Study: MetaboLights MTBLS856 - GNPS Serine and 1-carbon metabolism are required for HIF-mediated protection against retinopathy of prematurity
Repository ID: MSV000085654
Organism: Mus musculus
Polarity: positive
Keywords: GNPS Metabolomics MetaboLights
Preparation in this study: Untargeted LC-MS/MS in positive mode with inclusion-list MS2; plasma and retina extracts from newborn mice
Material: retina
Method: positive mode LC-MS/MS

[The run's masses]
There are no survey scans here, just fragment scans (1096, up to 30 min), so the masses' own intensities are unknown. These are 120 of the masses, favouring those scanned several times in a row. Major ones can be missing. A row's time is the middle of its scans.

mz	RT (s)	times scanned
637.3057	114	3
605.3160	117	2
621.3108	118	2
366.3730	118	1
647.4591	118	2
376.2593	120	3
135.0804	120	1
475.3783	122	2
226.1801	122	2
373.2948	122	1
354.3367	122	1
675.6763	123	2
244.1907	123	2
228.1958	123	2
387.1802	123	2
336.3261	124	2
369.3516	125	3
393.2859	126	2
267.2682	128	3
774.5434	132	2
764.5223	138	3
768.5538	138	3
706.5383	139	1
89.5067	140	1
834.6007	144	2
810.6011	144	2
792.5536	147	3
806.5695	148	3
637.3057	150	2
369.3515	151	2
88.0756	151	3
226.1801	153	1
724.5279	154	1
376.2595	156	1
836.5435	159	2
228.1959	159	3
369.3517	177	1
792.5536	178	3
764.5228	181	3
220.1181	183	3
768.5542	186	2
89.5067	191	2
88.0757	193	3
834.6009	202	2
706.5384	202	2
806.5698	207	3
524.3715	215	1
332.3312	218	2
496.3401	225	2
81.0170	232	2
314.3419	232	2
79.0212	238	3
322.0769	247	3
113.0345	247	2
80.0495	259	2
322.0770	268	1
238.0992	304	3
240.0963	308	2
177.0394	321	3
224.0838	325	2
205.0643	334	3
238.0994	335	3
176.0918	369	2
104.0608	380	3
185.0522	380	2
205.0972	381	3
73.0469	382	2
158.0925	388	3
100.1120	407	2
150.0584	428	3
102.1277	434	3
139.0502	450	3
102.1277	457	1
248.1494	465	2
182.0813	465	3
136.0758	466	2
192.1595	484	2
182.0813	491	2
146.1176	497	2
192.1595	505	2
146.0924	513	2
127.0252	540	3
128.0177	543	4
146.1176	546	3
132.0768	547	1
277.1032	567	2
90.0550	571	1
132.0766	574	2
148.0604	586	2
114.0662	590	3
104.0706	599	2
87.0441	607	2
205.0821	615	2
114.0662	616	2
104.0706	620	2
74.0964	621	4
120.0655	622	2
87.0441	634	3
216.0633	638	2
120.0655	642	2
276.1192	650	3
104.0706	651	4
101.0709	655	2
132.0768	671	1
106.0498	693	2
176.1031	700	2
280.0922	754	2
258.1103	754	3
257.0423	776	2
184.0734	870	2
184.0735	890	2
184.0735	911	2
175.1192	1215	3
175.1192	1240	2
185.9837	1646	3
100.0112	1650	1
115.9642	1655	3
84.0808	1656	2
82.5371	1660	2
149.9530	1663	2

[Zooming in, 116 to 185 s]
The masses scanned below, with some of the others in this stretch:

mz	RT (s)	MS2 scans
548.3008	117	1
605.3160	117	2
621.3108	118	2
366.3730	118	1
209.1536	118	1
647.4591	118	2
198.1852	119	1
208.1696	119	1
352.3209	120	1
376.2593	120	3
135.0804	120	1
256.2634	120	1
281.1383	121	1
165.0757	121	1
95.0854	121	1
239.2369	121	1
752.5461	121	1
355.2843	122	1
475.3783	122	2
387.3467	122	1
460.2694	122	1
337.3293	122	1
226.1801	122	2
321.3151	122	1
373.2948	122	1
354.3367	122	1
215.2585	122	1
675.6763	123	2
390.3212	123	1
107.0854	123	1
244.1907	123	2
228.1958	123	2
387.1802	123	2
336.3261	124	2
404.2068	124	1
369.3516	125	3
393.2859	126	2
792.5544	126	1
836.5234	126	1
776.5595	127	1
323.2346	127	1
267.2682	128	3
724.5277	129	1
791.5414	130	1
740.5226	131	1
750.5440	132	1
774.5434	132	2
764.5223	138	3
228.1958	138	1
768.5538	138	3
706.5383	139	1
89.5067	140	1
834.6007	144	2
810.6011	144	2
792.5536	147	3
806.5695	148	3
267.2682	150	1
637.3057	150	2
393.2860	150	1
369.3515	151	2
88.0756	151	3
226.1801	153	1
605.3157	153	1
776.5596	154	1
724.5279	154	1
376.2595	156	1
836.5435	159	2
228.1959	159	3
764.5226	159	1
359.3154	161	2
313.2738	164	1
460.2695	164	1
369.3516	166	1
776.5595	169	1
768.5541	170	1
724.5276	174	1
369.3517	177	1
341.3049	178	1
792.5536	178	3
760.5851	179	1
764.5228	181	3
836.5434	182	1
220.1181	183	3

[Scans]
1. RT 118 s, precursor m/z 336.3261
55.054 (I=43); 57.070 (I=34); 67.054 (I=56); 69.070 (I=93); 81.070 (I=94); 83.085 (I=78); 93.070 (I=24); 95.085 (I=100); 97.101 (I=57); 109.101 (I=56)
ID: Tentatively the lipid FA 22:2 amide (C22H41NO, [M+H]+). Confidence 0.61.
Peak formulas, by exact mass:
55.054 C4H7+
57.070 C4H9+
67.054 C5H7+
69.070 C5H9+
81.070 C6H9+
83.085 C6H11+
93.070 C7H9+
95.085 C7H11+
97.101 C7H13+
109.101 C8H13+

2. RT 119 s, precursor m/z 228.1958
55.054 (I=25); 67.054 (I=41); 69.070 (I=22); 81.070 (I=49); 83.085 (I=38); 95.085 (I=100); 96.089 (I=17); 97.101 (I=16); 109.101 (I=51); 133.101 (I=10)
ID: The ion is C13H26NO2+. Confidence 1.00.
Peak formulas, by exact mass:
55.054 C4H7+
67.054 C5H7+
69.070 C5H9+
81.070 C6H9+
83.085 C6H11+
95.085 C7H11+
97.101 C7H13+
109.101 C8H13+
133.101 C10H13+

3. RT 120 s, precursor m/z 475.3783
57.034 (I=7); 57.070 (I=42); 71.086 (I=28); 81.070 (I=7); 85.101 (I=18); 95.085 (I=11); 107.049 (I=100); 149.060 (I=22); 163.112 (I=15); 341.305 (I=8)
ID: Tentative composition C30H51O4+. Confidence 0.89.
Peak formulas, by exact mass:
57.034 C3H5O+
57.070 C4H9+
71.086 C5H11+
81.070 C6H9+
85.101 C6H13+
95.085 C7H11+
107.049 C7H7O+
149.060 C9H9O2+
163.112 C11H15O+
341.305 C21H41O3+

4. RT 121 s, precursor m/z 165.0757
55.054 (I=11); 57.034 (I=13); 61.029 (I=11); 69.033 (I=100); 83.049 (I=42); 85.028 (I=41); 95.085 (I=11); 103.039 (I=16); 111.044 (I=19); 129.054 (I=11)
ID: The ion is C6H13O5+. Confidence 1.00. Likely class: Organooxygen compounds.
Peak formulas, by exact mass:
55.054 C4H7+
57.034 C3H5O+
61.029 C2H5O2+
69.033 C4H5O+
83.049 C5H7O+
85.028 C4H5O2+
103.039 C4H7O3+ loss of C2H6O2
111.044 C6H7O2+ loss of 3 H2O
129.054 C6H9O3+ loss of 2 H2O

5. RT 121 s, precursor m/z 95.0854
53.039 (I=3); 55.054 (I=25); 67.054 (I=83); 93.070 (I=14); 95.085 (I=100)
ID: The ion is C7H11+. Confidence 1.00.
Peak formulas, by exact mass:
55.054 C4H7+ loss of C3H4
67.054 C5H7+ loss of C2H4
95.085 C7H11+ precursor

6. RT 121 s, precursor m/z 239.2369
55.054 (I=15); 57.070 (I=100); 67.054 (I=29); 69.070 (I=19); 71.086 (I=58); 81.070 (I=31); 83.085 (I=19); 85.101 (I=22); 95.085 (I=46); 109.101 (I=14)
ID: The ion is C16H31O+. Confidence 1.00. Likely class: Fatty Acyls.
Peak formulas, by exact mass:
55.054 C4H7+
57.070 C4H9+
67.054 C5H7+
69.070 C5H9+
71.086 C5H11+
81.070 C6H9+
83.085 C6H11+
85.101 C6H13+
95.085 C7H11+
109.101 C8H13+

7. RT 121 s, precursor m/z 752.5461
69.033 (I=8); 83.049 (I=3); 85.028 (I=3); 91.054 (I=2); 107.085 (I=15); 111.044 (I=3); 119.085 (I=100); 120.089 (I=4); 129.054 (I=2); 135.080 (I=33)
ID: Candidate ion formulas, none certain: C46H74NO7+ 0.74. Assuming C46H74NO7+: fragment formulas: 135.080 C9H11O+, 119.085 C9H11+, 107.085 C8H11+, 69.033 C4H5O+. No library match.

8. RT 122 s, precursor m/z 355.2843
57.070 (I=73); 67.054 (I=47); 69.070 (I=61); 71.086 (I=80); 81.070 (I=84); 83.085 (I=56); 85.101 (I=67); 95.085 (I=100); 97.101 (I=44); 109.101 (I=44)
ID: The ion is C21H39O4+. Confidence 1.00.
Peak formulas, by exact mass:
57.070 C4H9+
67.054 C5H7+
69.070 C5H9+
71.086 C5H11+
81.070 C6H9+
83.085 C6H11+
85.101 C6H13+
95.085 C7H11+
97.101 C7H13+
109.101 C8H13+

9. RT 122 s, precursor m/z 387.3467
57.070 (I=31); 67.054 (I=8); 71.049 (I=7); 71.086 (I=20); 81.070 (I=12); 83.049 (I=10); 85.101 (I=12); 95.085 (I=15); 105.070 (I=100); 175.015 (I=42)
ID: Probably MG 20:0, C23H46O4, as [M+H]+. This scan alone may not settle the call. Confidence 0.80.
Peak formulas, by exact mass:
57.070 C4H9+
67.054 C5H7+
71.049 C4H7O+
71.086 C5H11+
81.070 C6H9+
83.049 C5H7O+
85.101 C6H13+
95.085 C7H11+
105.070 C8H9+

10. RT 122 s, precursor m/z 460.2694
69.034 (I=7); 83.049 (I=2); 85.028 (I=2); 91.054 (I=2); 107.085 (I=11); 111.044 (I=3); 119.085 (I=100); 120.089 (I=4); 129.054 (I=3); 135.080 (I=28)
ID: Candidate ion formulas, none certain: C26H38NO6+ 0.90. Assuming C26H38NO6+: fragments: 135.080 C9H11O+, 119.085 C9H11+, 107.085 C8H11+, 69.034 C4H5O+. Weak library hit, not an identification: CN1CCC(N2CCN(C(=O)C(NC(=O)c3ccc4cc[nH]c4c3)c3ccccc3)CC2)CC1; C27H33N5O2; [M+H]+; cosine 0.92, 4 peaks.

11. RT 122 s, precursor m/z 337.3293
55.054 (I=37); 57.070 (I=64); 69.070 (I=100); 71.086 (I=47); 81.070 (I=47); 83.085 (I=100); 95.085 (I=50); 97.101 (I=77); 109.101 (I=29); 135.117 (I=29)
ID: Tentatively the lipid FA 22:2 amide (C22H41NO, [M+H]+). The selected precursor is its M+1 isotope peak. Confidence 0.51.

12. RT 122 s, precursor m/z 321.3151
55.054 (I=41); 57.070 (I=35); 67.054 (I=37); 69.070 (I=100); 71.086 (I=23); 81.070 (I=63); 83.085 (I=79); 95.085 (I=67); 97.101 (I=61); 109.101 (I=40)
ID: The ion is C22H41O+. Confidence 1.00. Likely class: Fatty Acyls.
Peak formulas, by exact mass:
55.054 C4H7+
57.070 C4H9+
67.054 C5H7+
69.070 C5H9+
71.086 C5H11+
81.070 C6H9+
83.085 C6H11+
95.085 C7H11+
97.101 C7H13+
109.101 C8H13+

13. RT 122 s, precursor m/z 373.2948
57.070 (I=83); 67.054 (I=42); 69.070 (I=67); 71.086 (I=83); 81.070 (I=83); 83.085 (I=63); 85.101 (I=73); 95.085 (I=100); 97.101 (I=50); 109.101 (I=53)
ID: C21H41O5+; most likely C21H40O5 as [M+H]+. No structure assigned. Confidence 0.95.
Peak formulas, by exact mass:
57.070 C4H9+
67.054 C5H7+
69.070 C5H9+
71.086 C5H11+
81.070 C6H9+
83.085 C6H11+
85.101 C6H13+
95.085 C7H11+
97.101 C7H13+
109.101 C8H13+

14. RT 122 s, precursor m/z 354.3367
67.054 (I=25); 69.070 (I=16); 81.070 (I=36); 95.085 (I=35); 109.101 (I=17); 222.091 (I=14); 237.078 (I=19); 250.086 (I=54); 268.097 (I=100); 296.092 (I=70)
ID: Tentative composition C22H44NO2+. Another ion of the same compound would help confirm this. Some main peaks are unassigned, so the spectrum may be mixed.

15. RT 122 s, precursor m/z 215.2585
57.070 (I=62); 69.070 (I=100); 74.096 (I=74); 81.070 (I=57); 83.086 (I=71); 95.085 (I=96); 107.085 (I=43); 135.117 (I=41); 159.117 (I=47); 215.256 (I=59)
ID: No formula scored well. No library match.

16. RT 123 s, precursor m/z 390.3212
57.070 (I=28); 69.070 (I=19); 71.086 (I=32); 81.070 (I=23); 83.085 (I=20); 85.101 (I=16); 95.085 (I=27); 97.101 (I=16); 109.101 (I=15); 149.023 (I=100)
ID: Comes out with scan 13, and the two masses fit one molecule, C21H40O5, as [M+H]+ there and [M+NH4]+ here. That would make the ion C21H44NO5+.
Peak formulas, by exact mass:
57.070 C4H9+
69.070 C5H9+
71.086 C5H11+
81.070 C6H9+
83.085 C6H11+
85.101 C6H13+
95.085 C7H11+
97.101 C7H13+
109.101 C8H13+

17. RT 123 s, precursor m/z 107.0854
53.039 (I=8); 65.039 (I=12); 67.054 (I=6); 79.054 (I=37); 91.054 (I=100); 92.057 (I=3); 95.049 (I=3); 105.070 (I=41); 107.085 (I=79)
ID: The ion is C8H11+. Confidence 1.00.
Peak formulas, by exact mass:
53.039 C4H5+ loss of C4H6
65.039 C5H5+ loss of C3H6
67.054 C5H7+ loss of C3H4
79.054 C6H7+ loss of C2H4
91.054 C7H7+ loss of CH4
107.085 C8H11+ precursor

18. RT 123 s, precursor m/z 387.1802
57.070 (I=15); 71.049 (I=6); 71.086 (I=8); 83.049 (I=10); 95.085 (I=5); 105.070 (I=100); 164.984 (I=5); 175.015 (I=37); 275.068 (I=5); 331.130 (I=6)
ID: Tentative composition C22H27O6+. Confidence 0.64.
Peak formulas, by exact mass:
57.070 C4H9+
71.049 C4H7O+
71.086 C5H11+
83.049 C5H7O+
95.085 C7H11+
105.070 C8H9+
Ranked candidates for C22H26O6 [M+H]+:
Cc1ccc(C2OC3COC(c4ccc(C)cc4)OC3C(C(O)CO)O2)cc1 (0.49)
none of these (0.51)

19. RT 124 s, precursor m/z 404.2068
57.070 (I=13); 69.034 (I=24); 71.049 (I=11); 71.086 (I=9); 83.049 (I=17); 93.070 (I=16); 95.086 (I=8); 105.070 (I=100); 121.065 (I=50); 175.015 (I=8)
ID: C22H30NO6+; most likely C22H26O6 as [M+NH4]+. No structure assigned. Confidence 0.94.
Peak formulas, by exact mass:
57.070 C4H9+
69.034 C4H5O+
71.049 C4H7O+
71.086 C5H11+
83.049 C5H7O+
93.070 C7H9+
95.086 C7H11+
105.070 C8H9+
121.065 C8H9O+
Ranked candidates for C22H26O6 [M+NH4]+:
Cc1ccc(C2OC3COC(c4ccc(C)cc4)OC3C(C(O)CO)O2)cc1 (0.47)
Cc1ccc(C2OCC(C(O)C(O)C3COC(c4ccc(C)cc4)O3)O2)cc1 (0.09)
Cc1ccccc1C1OC2COC(c3ccccc3C)OC2C(C(O)CO)O1 (0.04)
Cc1ccc(C2OCC(C3OC(c4ccc(C)cc4)OC3C(O)CO)O2)cc1 (0.03)
none of these (0.37)

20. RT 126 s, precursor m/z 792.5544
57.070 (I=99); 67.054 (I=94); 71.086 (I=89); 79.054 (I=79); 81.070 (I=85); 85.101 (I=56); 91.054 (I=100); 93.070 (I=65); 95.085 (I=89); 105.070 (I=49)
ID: The ion is C45H79NO8P+. Confidence 0.99.
Peak formulas, by exact mass:
57.070 C4H9+
67.054 C5H7+
71.086 C5H11+
79.054 C6H7+
81.070 C6H9+
85.101 C6H13+
91.054 C7H7+
93.070 C7H9+
95.085 C7H11+
105.070 C8H9+

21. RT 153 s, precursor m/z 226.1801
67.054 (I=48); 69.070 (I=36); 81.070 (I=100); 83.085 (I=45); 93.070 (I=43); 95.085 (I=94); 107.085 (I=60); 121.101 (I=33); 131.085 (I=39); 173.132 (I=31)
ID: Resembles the [M+H-H2O]+ spectrum of Brassylic acid (O=C(O)CCCCCCCCCCCC(=O)O, m/z 227.1642); the precursor differs by +HN -O. 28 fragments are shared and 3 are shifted. Ion formula C13H24NO2+. The link is tentative.
Peak formulas, by exact mass:
81.070 C6H9+
83.085 C6H11+
93.070 C7H9+
95.085 C7H11+
107.085 C8H11+
121.101 C9H13+
131.085 C10H11+
173.132 C13H17+ loss of 2 H2O + NH3

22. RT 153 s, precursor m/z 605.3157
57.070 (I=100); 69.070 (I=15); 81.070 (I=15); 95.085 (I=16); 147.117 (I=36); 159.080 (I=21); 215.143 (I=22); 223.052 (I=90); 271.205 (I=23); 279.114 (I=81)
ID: Tentative: Bis (2,4-di-tert-butylphenyl) pentaerythritol diphosphite (C33H50O6P2, [M+H]+), CC(C)(C)c1ccc(OP2OCC3(CO2)COP(Oc2ccc(C(C)(C)C)cc2C(C)(C)C)OC3)c(C(C)(C)C)c1, or a close isomer.
Peak formulas, by exact mass:
57.070 C4H9+
147.117 C11H15+
159.080 C11H11O+
215.143 C15H19O+
223.052 C11H12O3P+
271.205 C19H27O+
279.114 C15H20O3P+

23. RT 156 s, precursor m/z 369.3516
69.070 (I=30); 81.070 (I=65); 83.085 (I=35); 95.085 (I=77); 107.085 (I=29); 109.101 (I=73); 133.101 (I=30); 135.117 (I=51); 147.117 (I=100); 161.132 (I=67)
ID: The ion is C27H45+. Confidence 1.00. Likely class: Steroids and steroid derivatives. Possibly formed in the source.
Peak formulas, by exact mass:
69.070 C5H9+
81.070 C6H9+
83.085 C6H11+
95.085 C7H11+
107.085 C8H11+
109.101 C8H13+
133.101 C10H13+
135.117 C10H15+
147.117 C11H15+
161.132 C12H17+

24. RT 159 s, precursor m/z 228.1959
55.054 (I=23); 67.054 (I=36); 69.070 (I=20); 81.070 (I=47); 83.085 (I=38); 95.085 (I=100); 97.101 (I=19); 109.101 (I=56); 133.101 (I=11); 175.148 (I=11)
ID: The ion is C13H26NO2+. Confidence 1.00. Likely class: Fatty Acyls.
Peak formulas, by exact mass:
55.054 C4H7+
67.054 C5H7+
69.070 C5H9+
81.070 C6H9+
83.085 C6H11+
95.085 C7H11+
97.101 C7H13+
109.101 C8H13+
133.101 C10H13+
175.148 C13H19+ loss of 2 H2O + NH3

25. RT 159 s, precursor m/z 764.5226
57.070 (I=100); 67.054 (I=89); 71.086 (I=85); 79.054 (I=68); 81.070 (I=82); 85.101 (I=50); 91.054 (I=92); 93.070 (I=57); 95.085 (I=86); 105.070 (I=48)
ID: [M+H]+ of PE 38:6, C43H74NO8P. Confidence 0.95.
Peak formulas, by exact mass:
57.070 C4H9+
67.054 C5H7+
71.086 C5H11+
79.054 C6H7+
81.070 C6H9+
85.101 C6H13+
91.054 C7H7+
93.070 C7H9+
95.085 C7H11+
105.070 C8H9+

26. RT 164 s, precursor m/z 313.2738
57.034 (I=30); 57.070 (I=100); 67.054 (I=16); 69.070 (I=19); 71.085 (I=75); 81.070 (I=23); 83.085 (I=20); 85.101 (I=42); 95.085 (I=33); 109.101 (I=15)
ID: The ion is C19H37O3+. Confidence 1.00. Likely class: Glycerolipids.
Peak formulas, by exact mass:
57.034 C3H5O+
57.070 C4H9+
67.054 C5H7+
69.070 C5H9+
71.085 C5H11+
81.070 C6H9+
83.085 C6H11+
85.101 C6H13+
95.085 C7H11+
109.101 C8H13+

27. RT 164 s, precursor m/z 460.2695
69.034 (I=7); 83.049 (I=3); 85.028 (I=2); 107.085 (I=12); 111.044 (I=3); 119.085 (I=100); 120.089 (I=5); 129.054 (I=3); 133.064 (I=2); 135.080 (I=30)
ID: The ion is best explained as C26H38NO6+.
Peak formulas, by exact mass:
69.034 C4H5O+
107.085 C8H11+
119.085 C9H11+
135.080 C9H11O+

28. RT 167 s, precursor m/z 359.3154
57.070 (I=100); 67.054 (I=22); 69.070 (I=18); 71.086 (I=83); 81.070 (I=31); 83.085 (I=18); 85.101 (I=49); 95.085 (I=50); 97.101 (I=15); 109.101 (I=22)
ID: C21H42O4, seen as [M+H]+: MG 18:0. Branching and the place of the chain on the backbone are not determined.
Peak formulas, by exact mass:
57.070 C4H9+
67.054 C5H7+
69.070 C5H9+
71.086 C5H11+
81.070 C6H9+
83.085 C6H11+
85.101 C6H13+
95.085 C7H11+
97.101 C7H13+
109.101 C8H13+

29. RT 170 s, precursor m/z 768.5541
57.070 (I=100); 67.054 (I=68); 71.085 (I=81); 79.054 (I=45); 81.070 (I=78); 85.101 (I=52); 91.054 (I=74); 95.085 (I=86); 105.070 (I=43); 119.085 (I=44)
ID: The ion is C43H79NO8P+. Confidence 0.97. Likely class: Glycerophospholipids.
Peak formulas, by exact mass:
57.070 C4H9+
67.054 C5H7+
71.085 C5H11+
79.054 C6H7+
81.070 C6H9+
85.101 C6H13+
91.054 C7H7+
95.085 C7H11+
105.070 C8H9+
119.085 C9H11+

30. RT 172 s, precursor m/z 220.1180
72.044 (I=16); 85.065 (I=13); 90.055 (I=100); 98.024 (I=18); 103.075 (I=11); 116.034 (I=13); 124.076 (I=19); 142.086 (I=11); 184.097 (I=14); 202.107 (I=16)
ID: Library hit: pantothenic acid; C9H17NO5; [M+H]+; OC(=O)CCNC(=O)C(O)C(C)(C)CO.
Peak formulas, by exact mass:
72.044 C3H6NO+
85.065 C5H9O+
90.055 C3H8NO2+
98.024 C4H4NO2+
103.075 C5H11O2+
116.034 C4H6NO3+
124.076 C7H10NO+
142.086 C7H12NO2+ loss of C2H6O3
184.097 C9H14NO3+ loss of 2 H2O
202.107 C9H16NO4+ loss of H2O

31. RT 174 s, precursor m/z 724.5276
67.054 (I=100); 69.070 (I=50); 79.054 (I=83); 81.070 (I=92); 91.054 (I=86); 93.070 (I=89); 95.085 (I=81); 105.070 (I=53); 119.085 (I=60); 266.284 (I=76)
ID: The ion is C41H75NO7P+. Confidence 1.00. Likely class: Glycerophospholipids.
Peak formulas, by exact mass:
67.054 C5H7+
69.070 C5H9+
79.054 C6H7+
81.070 C6H9+
91.054 C7H7+
93.070 C7H9+
95.085 C7H11+
105.070 C8H9+
119.085 C9H11+
266.284 C18H36N+

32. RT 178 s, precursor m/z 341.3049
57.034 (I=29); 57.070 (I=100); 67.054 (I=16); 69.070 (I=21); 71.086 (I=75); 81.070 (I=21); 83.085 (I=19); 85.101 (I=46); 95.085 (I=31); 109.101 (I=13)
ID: The ion is C21H41O3+. Confidence 1.00. Likely class: Glycerolipids.
Peak formulas, by exact mass:
57.034 C3H5O+
57.070 C4H9+
67.054 C5H7+
69.070 C5H9+
71.086 C5H11+
81.070 C6H9+
83.085 C6H11+
85.101 C6H13+
95.085 C7H11+
109.101 C8H13+

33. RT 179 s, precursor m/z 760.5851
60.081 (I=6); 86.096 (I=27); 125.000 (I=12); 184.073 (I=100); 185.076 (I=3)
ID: phosphatidylcholine; PC 34:1; C42H82NO8P; [M+H]+. Only the total of carbons and double bonds is known.
Peak formulas, by exact mass:
60.081 C3H10N+
86.096 C5H12N+
125.000 C2H6O4P+
184.073 C5H15NO4P+

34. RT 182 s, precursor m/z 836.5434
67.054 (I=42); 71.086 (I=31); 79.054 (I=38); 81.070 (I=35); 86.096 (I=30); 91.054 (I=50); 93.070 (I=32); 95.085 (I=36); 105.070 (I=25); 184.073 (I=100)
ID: C46H79NO10P+; most likely C46H78NO10P as [M+H]+. No structure assigned. Confidence 0.94. Likely class: Glycerophospholipids.
Peak formulas, by exact mass:
67.054 C5H7+
71.086 C5H11+
79.054 C6H7+
81.070 C6H9+
86.096 C5H12N+
91.054 C7H7+
93.070 C7H9+
95.085 C7H11+
105.070 C8H9+
184.073 C5H15NO4P+

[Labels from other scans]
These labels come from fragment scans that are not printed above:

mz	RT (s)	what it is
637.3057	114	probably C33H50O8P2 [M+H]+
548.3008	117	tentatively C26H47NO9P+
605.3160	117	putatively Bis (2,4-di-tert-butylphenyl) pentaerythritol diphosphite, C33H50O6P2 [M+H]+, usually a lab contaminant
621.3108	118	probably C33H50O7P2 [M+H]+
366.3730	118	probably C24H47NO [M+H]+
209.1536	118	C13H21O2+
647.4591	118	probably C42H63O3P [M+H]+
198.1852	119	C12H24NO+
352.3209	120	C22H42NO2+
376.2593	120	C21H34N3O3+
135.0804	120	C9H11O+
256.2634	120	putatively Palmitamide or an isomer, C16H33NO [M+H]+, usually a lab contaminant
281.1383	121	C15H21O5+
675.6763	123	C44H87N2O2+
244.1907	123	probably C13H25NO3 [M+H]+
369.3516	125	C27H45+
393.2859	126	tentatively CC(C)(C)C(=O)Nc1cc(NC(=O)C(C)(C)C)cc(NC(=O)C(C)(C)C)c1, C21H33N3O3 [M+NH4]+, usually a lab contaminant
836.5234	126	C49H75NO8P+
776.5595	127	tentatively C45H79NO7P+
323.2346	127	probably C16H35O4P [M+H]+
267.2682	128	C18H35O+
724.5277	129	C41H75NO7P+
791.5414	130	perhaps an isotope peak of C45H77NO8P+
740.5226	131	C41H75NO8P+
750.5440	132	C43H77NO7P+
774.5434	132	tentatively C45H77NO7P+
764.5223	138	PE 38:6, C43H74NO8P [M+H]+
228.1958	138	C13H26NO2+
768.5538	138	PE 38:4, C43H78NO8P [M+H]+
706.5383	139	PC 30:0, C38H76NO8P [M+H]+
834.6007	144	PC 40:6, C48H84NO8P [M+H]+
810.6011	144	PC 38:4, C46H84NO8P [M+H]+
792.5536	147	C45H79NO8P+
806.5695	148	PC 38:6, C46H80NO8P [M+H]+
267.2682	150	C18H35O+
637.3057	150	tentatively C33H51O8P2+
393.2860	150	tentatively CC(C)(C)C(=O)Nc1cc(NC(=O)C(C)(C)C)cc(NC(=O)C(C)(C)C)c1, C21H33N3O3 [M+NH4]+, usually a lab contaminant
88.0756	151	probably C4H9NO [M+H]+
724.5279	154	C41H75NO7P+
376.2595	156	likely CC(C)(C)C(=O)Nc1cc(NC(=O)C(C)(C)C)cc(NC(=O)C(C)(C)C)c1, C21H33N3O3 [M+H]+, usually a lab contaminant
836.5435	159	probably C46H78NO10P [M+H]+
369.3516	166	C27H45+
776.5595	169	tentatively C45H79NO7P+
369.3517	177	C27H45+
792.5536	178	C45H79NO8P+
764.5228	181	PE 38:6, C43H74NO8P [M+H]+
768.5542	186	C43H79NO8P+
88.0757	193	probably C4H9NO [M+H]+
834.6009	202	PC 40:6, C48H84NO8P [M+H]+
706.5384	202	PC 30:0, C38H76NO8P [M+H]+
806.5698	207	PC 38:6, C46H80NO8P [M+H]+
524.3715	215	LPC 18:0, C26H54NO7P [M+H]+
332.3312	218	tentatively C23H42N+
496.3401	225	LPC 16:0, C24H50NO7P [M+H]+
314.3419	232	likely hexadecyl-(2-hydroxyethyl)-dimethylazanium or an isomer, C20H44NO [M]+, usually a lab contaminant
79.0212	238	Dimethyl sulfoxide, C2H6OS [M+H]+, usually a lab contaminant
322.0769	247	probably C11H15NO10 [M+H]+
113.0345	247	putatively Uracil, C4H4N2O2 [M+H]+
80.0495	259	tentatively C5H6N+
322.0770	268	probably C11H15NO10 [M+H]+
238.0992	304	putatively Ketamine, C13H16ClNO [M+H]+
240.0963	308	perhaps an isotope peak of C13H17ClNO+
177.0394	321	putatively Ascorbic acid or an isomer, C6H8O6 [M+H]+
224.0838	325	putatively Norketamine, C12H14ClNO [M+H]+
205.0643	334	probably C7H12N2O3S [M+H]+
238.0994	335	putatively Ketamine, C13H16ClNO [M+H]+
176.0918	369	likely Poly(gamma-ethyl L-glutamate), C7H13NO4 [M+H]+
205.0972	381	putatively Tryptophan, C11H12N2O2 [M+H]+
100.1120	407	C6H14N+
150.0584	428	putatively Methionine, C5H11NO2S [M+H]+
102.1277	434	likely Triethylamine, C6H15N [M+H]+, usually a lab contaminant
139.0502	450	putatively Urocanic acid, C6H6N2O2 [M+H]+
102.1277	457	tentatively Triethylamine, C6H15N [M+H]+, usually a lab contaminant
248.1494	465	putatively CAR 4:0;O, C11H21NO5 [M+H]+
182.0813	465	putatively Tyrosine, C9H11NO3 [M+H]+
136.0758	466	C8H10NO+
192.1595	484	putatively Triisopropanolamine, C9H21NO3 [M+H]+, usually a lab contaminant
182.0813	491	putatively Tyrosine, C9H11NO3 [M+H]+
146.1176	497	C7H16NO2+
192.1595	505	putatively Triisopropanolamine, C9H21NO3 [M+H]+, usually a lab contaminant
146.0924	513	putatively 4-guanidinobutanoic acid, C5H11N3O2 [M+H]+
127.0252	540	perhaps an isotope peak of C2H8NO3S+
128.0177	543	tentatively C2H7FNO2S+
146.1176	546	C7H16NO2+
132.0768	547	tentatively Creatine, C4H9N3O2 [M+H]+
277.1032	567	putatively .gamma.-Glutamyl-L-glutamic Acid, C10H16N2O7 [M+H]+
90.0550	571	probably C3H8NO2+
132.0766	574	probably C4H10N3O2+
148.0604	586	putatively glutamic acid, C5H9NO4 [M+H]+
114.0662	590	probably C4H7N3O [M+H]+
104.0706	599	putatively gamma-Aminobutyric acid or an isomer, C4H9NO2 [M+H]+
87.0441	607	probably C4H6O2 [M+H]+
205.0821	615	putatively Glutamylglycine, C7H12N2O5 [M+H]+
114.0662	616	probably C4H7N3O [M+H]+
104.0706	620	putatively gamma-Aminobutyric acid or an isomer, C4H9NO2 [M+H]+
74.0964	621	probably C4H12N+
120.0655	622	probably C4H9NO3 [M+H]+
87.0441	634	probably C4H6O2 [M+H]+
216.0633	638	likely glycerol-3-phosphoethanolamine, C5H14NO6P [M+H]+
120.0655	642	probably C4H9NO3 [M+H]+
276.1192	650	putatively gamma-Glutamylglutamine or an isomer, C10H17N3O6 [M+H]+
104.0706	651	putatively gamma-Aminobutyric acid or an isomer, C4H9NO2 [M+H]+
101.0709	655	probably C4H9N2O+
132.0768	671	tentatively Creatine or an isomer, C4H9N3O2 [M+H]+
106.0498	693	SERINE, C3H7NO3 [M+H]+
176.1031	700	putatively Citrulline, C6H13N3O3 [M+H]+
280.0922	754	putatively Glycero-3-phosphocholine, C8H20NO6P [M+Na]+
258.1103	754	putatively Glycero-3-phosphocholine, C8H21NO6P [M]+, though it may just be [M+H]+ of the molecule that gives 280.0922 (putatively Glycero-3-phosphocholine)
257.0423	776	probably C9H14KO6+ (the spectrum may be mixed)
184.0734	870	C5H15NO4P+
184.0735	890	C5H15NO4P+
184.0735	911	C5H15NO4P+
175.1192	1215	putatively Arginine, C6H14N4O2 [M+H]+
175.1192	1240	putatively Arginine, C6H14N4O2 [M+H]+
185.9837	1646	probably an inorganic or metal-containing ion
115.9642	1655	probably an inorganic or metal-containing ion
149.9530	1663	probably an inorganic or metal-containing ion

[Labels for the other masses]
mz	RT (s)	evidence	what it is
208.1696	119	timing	probably [M+H-2H2O]+ of the molecule that gives 244.1907 (C13H25NO3)
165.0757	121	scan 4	C6H13O5+
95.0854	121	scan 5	C7H11+
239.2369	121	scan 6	C16H31O+
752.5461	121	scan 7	unknown
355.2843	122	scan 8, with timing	probably [M+H-H2O]+ of the molecule that gives 373.2948 (C21H40O5)
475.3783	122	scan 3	tentatively C30H51O4+
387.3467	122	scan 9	likely MG 20:0, C23H46O4 [M+H]+
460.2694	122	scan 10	unknown
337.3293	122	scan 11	perhaps an isotope peak of C22H42NO+
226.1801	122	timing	probably [M+H-H2O]+ of the molecule that gives 244.1907 (C13H25NO3)
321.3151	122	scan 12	C22H41O+
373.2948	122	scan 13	probably C21H40O5 [M+H]+
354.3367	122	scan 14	tentatively C22H44NO2+ (the spectrum may be mixed)
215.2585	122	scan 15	unknown
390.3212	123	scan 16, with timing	probably [M+NH4]+ of the molecule that gives 373.2948 (C21H40O5)
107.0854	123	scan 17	C8H11+
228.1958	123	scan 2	C13H26NO2+
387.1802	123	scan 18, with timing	probably [M+H]+ of the molecule that gives 404.2068 (C22H26O6)
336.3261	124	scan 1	tentatively FA 22:2 amide, C22H41NO [M+H]+, usually a lab contaminant
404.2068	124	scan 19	probably C22H26O6 [M+NH4]+
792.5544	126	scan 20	C45H79NO8P+
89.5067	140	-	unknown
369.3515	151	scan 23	C27H45+
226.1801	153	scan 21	C13H24NO2+
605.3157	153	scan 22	tentatively Bis (2,4-di-tert-butylphenyl) pentaerythritol diphosphite or an isomer, C33H50O6P2 [M+H]+, usually a lab contaminant
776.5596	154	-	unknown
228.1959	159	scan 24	C13H26NO2+
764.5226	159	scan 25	PE 38:6, C43H74NO8P [M+H]+
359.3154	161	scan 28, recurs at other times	putatively MG 18:0, C21H42O4 [M+H]+ (perhaps background, or a peak's tail)
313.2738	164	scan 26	C19H37O3+
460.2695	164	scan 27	C26H38NO6+
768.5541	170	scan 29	C43H79NO8P+
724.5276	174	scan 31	C41H75NO7P+
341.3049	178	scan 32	C21H41O3+
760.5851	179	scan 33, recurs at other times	PC 34:1, C42H82NO8P [M+H]+ (perhaps background, or a peak's tail)
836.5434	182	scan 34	probably C46H78NO10P [M+H]+
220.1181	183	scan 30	putatively pantothenic acid, C9H17NO5 [M+H]+
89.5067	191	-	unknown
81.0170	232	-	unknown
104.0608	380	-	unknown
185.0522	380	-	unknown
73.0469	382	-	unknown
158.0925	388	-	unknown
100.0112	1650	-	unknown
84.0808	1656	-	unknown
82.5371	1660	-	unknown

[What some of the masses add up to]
- At 122 s, 3 masses probably come from one molecule, C21H40O5: 373.2948 [M+H]+, 390.3212 [M+NH4]+ and 355.2843 [M+H-H2O]+.
- At 123 s, 3 masses probably come from one molecule, C13H25NO3: 244.1907 [M+H]+, 226.1801 [M+H-H2O]+ and 208.1696 [M+H-2H2O]+.
- At 124 s, 2 masses probably come from one molecule, C22H26O6: 404.2068 [M+NH4]+ and 387.1802 [M+H]+.